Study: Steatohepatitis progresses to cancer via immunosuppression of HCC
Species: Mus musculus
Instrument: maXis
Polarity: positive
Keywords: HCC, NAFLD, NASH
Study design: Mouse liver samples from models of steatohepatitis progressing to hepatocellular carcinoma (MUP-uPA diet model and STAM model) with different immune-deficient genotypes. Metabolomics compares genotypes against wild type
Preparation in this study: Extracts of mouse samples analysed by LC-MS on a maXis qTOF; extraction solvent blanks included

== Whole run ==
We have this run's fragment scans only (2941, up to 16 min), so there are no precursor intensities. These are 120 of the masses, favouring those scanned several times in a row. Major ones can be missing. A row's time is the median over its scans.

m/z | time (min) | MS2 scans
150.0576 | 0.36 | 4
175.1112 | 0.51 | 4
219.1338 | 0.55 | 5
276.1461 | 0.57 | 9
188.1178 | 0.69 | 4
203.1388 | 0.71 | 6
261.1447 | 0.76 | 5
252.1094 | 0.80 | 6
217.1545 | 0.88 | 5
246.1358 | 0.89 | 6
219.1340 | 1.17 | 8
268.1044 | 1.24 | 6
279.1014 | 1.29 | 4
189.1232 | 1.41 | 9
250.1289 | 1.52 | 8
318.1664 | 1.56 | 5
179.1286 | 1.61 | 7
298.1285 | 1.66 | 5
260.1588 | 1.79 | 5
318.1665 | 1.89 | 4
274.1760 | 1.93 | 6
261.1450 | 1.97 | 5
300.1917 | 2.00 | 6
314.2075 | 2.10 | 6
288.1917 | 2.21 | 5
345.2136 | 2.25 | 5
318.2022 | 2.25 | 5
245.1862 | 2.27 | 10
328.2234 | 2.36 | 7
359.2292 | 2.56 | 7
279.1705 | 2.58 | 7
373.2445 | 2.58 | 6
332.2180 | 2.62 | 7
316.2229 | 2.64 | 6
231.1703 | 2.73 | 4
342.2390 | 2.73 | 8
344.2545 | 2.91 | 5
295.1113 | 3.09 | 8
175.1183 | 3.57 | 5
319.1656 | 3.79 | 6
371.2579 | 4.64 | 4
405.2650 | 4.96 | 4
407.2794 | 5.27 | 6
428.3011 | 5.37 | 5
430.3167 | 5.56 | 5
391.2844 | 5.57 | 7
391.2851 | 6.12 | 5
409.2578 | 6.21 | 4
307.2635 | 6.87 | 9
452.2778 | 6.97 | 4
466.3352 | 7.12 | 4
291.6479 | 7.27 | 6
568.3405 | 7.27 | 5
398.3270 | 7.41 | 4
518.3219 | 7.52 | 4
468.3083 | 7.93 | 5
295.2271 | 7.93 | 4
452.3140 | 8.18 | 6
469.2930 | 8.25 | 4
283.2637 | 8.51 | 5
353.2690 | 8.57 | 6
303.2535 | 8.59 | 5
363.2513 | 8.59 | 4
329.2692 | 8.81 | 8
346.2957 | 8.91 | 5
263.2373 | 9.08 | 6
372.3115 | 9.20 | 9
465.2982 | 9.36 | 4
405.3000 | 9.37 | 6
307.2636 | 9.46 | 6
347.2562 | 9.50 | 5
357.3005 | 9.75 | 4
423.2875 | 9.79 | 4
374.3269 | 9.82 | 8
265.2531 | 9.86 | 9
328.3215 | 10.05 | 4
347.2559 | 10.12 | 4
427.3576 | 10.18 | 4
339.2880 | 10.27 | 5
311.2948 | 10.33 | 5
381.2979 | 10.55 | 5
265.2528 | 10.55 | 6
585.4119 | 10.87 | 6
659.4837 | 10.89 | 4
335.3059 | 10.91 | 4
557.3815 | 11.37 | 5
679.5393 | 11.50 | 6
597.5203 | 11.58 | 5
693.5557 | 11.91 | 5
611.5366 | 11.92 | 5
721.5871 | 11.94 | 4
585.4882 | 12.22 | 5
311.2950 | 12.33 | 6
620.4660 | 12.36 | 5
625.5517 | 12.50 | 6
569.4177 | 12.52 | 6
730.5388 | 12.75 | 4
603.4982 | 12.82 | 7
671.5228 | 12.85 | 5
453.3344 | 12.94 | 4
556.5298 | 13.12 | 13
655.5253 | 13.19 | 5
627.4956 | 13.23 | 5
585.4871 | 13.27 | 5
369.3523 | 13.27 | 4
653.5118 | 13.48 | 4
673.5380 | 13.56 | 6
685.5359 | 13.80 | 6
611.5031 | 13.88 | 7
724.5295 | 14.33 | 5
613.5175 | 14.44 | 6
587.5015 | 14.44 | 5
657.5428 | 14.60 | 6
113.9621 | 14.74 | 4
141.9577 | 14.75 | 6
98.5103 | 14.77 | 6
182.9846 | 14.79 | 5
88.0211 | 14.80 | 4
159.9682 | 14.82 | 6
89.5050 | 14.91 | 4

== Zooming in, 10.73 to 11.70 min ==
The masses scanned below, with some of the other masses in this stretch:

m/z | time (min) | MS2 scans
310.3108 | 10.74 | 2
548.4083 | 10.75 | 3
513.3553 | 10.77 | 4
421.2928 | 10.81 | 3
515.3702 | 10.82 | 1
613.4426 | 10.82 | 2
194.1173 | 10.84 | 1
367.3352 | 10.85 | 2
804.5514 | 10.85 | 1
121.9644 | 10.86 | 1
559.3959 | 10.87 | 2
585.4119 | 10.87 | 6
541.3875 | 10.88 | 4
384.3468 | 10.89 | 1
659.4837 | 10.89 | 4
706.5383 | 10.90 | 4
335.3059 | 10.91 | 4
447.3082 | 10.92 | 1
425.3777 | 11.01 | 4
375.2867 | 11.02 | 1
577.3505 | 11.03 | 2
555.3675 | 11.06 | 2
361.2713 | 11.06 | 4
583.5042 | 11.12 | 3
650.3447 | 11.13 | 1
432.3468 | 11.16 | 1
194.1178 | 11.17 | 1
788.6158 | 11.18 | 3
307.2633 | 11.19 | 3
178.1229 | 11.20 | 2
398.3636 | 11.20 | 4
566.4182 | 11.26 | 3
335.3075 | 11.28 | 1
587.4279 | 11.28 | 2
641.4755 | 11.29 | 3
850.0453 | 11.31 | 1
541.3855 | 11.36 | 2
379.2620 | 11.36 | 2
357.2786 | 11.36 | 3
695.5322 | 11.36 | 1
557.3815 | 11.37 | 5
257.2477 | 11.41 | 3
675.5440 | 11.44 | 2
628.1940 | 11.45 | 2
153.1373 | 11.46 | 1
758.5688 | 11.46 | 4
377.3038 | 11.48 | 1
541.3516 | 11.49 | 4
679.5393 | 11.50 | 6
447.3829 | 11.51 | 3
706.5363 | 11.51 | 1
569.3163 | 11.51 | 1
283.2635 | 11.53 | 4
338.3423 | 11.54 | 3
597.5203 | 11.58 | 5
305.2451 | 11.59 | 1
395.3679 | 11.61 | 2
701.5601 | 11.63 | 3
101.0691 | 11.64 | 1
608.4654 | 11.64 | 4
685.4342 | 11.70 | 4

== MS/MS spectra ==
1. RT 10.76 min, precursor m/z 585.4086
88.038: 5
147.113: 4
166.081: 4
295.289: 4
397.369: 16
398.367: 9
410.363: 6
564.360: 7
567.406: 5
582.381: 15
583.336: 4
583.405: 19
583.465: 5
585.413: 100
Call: Small ions: 88.038 C3H6NO2+.

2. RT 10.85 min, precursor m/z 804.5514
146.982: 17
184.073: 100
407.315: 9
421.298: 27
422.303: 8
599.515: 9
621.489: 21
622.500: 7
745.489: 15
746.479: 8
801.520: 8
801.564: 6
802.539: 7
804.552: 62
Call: Probably PC 38:7, C46H78NO8P, as [M+H]+. This scan alone may not settle the call. Estimated probability 0.88.
Peak assignments: 804.552 = C46H79NO8P+ precursor | 621.489 = C44H63NO+• | 421.298 = C28H39NO2+• | 407.315 = C25H43O4+ | 184.073 = C5H15NO4P+

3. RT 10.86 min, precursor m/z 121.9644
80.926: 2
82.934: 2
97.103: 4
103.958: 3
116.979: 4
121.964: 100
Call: Likely inorganic or metal-containing ion. Estimated probability 0.65.

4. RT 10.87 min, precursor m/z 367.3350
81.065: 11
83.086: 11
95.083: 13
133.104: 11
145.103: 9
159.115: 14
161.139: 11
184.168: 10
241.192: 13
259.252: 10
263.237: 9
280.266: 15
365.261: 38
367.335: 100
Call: Best ion formula, uncertain: C27H43+. This scan alone may not settle the call.

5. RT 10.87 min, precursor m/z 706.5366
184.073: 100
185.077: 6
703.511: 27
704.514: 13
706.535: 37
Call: Lipid: PC 30:0 (C38H76NO8P, [M+H]+).
Peak assignments: 706.535 = C38H77NO8P+ precursor | 184.073 = C5H15NO4P+

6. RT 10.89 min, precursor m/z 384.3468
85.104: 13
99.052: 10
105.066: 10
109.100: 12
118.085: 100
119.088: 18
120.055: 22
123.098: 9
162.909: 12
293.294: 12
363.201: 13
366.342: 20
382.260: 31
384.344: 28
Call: [M+H]+ of C23H45NO3; a weak lead is N-Stearoyl valine, CCCCCCCCCCCCCCCCCC(=O)NC(C(=O)O)C(C)C or something close to it.

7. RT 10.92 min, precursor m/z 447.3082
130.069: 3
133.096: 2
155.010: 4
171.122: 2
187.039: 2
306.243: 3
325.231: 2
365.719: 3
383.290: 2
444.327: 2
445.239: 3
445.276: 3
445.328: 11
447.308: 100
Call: Best ion formula, uncertain: C27H43O5+. This scan alone may not settle the call.

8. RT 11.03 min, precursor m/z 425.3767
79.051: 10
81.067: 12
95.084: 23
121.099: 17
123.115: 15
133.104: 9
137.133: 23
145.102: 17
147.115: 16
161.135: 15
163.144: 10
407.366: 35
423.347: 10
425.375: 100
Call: Best ion formula, uncertain: C30H49O+.

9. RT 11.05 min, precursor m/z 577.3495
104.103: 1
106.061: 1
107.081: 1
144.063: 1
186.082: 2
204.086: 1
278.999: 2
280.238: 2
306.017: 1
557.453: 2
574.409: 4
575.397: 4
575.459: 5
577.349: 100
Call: Best ion formula, uncertain: C34H50NaO6+. Another ion of the same compound would help confirm this.

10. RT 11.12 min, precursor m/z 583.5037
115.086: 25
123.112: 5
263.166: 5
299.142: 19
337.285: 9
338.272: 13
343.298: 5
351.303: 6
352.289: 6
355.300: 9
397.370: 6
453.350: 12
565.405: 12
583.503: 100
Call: [M+H]+ of C34H66N2O5; a weak lead is NAOrn 14:0/15:0, CCCCCCCCCCCCCC(=O)OC(CCCCCCC)CCCCCCC(=O)NC(CCCN)C(=O)O or something close to it.

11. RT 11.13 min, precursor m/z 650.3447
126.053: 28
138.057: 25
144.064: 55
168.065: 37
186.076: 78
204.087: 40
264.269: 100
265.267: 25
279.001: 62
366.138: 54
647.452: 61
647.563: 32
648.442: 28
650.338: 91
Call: Small ions: 168.065 C8H10NO3+.

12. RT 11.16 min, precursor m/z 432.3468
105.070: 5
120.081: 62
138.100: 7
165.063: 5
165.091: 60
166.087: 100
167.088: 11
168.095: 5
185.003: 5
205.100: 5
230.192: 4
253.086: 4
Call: The ion is C27H46NO3+. This scan alone may not settle the call.

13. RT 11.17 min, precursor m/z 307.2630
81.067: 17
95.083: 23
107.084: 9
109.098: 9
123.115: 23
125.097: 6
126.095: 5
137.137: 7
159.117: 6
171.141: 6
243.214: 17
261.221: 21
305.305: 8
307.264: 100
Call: Precursor loses C2H6O to 261.221.

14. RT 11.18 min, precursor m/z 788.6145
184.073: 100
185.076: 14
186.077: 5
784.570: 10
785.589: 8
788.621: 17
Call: PC 36:1, C44H86NO8P, [M+H]+; phosphatidylcholine by its class-specific fragments.
Peak assignments: 788.621 = C44H87NO8P+ precursor | 184.073 = C5H15NO4P+

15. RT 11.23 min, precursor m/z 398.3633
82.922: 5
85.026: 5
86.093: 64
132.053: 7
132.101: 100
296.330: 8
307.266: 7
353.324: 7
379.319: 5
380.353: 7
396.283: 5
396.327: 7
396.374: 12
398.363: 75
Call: [M+H]+ of C24H47NO3; a weak lead is 4-methyl-2-(octadecanoylamino)pentanoic acid, CCCCCCCCCCCCCCCCCC(=O)NC(CC(C)C)C(=O)O or something close to it. Estimated probability 0.58. Class: Carboxylic acids and derivatives.
Peak assignments: 398.363 = C24H48NO3+ precursor | 296.330 = C20H42N+ | 132.101 = C6H14NO2+
Candidates for C24H47NO3 [M+H]+, with the chance of each: 4-methyl-2-(octadecanoylamino)pentanoic acid, CCCCCCCCCCCCCCCCCC(=O)NC(CC(C)C)C(=O)O, p=0.44 | 2-(octadecanoylamino)hexanoic acid, CCCCCCCCCCCCCCCCCC(=O)NC(CCCC)C(=O)O, p=0.15 | 3-methyl-2-(octadecanoylamino)pentanoic acid, CCCCCCCCCCCCCCCCCC(=O)NC(C(=O)O)C(C)CC, p=0.03 | not listed, p=0.38

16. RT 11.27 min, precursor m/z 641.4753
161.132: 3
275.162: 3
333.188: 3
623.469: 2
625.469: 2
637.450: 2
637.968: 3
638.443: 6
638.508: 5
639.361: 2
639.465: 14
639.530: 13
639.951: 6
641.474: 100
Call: Best ion formula, uncertain: C40H65O6+. This scan alone may not settle the call.

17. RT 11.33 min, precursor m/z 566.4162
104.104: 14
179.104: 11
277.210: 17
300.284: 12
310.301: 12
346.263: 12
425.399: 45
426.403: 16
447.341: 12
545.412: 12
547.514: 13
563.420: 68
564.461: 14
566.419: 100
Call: Precursor ion composition C29H61NO7P+; no structure assigned.
Peak assignments: 566.419 = C29H61NO7P+ precursor | 425.399 = C27H53O3+

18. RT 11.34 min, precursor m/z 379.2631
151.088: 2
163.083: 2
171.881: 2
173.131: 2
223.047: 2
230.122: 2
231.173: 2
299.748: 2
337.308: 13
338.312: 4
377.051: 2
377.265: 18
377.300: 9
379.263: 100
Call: Small ions: 173.131 C13H17+.

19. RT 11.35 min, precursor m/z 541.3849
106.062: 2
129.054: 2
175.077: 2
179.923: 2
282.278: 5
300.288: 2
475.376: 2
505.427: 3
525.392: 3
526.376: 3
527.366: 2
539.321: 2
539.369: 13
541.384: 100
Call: Best ion formula, uncertain: C32H54NaO5+. Another ion of the same compound would help confirm this.

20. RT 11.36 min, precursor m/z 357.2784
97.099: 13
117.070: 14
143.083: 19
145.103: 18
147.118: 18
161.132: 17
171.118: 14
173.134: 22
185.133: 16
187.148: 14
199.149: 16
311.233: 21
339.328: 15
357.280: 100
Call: Small ions: 161.132 C12H17+, 117.070 C9H9+.

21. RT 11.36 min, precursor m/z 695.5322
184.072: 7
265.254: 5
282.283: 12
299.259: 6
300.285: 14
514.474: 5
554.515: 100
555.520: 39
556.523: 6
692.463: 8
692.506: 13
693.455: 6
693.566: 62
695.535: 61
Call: Likely inorganic or metal-containing ion. Estimated probability 0.80.

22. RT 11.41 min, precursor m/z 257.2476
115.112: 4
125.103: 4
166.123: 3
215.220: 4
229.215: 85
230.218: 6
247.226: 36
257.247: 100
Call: [M+H]+ of C16H32O2; a weak lead is Ethyl myristate, CCCCCCCCCCCCCC(=O)OCC or something close to it. This scan alone may not settle the call. Estimated probability 0.53.
Peak assignments: 257.247 = C16H33O2+ precursor | 229.215 = C14H29O2+ | 115.112 = C7H15O+
Candidates for C16H32O2 [M+H]+, with the chance of each: Ethyl myristate, CCCCCCCCCCCCCC(=O)OCC, p=0.30 | Hexyl decanoate, CCCCCCCCCC(=O)OCCCCCC, p=0.03 | not listed, p=0.67

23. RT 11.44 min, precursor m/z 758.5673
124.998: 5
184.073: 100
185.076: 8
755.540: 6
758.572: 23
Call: Level 3: PC 34:2 | C42H80NO8P | [M+H]+.
Peak assignments: 758.572 = C42H81NO8P+ precursor | 184.073 = C5H15NO4P+

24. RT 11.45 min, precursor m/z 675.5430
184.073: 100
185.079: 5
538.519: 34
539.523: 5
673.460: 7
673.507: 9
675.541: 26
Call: Level 3: SM 32:1;O2 | C37H75N2O6P | [M+H]+.
Peak assignments: 675.541 = C37H76N2O6P+ precursor | 538.519 = C34H68NO3+ | 184.073 = C5H15NO4P+

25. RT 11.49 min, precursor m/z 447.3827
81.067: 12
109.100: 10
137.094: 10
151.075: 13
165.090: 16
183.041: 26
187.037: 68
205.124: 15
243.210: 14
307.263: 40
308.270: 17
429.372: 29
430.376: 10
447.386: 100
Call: No annotation.

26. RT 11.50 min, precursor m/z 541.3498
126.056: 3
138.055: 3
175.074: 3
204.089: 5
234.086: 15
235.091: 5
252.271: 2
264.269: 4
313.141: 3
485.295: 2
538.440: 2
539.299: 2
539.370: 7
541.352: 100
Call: Small ions: 138.055 C7H8NO2+.

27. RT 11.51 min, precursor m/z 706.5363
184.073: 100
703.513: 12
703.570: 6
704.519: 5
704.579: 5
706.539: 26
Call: PC 30:0, C38H76NO8P, [M+H]+; phosphatidylcholine by its class-specific fragments.
Peak assignments: 706.539 = C38H77NO8P+ precursor | 184.073 = C5H15NO4P+

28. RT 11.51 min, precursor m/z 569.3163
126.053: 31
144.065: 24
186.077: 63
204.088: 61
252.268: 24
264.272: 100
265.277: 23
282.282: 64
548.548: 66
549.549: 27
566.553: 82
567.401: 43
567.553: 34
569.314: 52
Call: Small ions: 144.065 C6H10NO3+.

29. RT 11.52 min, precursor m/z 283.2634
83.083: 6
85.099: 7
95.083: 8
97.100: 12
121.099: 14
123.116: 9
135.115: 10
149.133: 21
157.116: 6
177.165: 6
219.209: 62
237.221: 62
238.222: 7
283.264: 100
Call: A weak lead: FA 16:1 ethyl ester, C18H34O2, [M+H]+. This scan alone may not settle the call. Estimated probability 0.68.
Peak assignments: 283.264 = C18H35O2+ precursor | 237.221 = C16H29O+ | 219.209 = C16H27+ | 135.115 = C10H15+ | 123.116 = C9H15+ | 97.100 = C7H13+

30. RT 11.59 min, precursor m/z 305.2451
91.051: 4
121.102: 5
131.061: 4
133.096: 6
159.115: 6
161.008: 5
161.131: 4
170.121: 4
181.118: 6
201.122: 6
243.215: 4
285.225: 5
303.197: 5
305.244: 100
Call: Elutes with scan 29, and together they fit one molecule, C18H34O2, as [M+H]+ there and [M+Na]+ here. So this ion is probably C18H34NaO2+.

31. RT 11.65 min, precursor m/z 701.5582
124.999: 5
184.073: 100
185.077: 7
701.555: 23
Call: Fragments are those of a sphingomyelin. Mass fits SM 34:2;O2, C39H77N2O6P, as [M+H]+.
Peak assignments: 701.555 = C39H78N2O6P+ precursor | 184.073 = C5H15NO4P+ | 124.999 = C2H6O4P+

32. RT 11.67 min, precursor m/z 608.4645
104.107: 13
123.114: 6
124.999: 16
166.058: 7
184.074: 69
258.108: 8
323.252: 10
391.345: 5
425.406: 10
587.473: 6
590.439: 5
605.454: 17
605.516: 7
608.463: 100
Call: Fragments are those of a lysophosphatidylcholine. Mass fits LPC 24:0, C32H66NO7P, as [M+H]+.
Peak assignments: 608.463 = C32H67NO7P+ precursor | 258.108 = C8H21NO6P+ | 124.999 = C2H6O4P+ | 104.107 = C5H14NO+

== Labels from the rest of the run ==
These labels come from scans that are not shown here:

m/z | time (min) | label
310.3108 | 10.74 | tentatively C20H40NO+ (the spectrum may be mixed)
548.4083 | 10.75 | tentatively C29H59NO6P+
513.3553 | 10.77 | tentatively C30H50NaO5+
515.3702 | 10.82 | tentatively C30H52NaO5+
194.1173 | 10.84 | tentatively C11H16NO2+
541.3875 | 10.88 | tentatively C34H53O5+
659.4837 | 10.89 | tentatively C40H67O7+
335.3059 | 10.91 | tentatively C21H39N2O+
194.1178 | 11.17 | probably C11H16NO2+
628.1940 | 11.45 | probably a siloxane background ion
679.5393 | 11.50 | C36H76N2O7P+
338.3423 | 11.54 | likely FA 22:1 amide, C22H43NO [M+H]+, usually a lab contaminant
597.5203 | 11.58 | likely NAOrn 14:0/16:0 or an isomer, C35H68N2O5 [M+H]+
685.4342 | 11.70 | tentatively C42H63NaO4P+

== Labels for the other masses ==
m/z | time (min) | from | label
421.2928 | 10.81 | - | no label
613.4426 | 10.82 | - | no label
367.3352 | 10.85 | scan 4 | tentatively C27H43+
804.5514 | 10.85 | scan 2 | likely PC 38:7, C46H78NO8P [M+H]+
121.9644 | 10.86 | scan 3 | probably an inorganic or metal-containing ion
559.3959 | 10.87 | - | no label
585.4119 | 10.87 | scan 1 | no label
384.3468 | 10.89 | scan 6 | tentatively N-Stearoyl valine or an isomer, C23H45NO3 [M+H]+
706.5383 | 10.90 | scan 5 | PC 30:0, C38H76NO8P [M+H]+
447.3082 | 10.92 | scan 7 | tentatively C27H43O5+
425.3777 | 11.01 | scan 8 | tentatively C30H49O+
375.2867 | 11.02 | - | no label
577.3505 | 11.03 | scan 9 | tentatively C34H50NaO6+
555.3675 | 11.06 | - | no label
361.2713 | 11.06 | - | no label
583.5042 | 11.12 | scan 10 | tentatively NAOrn 14:0/15:0 or an isomer, C34H66N2O5 [M+H]+
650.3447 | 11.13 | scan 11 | no label
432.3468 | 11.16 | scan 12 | probably C27H46NO3+
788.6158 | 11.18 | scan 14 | PC 36:1, C44H86NO8P [M+H]+
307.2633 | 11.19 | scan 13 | no label
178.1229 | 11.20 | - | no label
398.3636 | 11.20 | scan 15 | tentatively 4-methyl-2-(octadecanoylamino)pentanoic acid or an isomer, C24H47NO3 [M+H]+
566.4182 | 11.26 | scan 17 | C29H61NO7P+
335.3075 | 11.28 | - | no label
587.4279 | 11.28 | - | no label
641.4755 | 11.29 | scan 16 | tentatively C40H65O6+
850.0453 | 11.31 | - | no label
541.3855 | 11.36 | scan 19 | tentatively C32H54NaO5+
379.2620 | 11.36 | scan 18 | no label
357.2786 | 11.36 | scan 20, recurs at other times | no label (perhaps background, or a peak's tail)
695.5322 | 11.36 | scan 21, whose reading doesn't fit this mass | no label
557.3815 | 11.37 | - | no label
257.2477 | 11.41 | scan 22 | tentatively Ethyl myristate or an isomer, C16H32O2 [M+H]+
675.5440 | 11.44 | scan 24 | SM 32:1;O2, C37H75N2O6P [M+H]+
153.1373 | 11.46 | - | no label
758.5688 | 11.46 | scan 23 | PC 34:2, C42H80NO8P [M+H]+
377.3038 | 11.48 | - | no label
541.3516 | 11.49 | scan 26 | no label
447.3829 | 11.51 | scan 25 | no label
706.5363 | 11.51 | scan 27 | PC 30:0, C38H76NO8P [M+H]+
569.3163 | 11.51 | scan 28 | no label
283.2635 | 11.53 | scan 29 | tentatively FA 16:1 ethyl ester, C18H34O2 [M+H]+
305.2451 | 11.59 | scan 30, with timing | probably [M+Na]+ of the molecule that gives 283.2635 (tentatively FA 16:1 ethyl ester)
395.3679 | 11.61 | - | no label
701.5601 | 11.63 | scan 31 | SM 34:2;O2, C39H77N2O6P [M+H]+
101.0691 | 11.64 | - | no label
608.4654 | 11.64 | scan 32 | LPC 24:0, C32H66NO7P [M+H]+

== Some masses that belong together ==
- At 11.53 min, 2 masses probably come from one molecule, tentatively FA 16:1 ethyl ester (C18H34O2): 283.2635 [M+H]+ and 305.2451 [M+Na]+.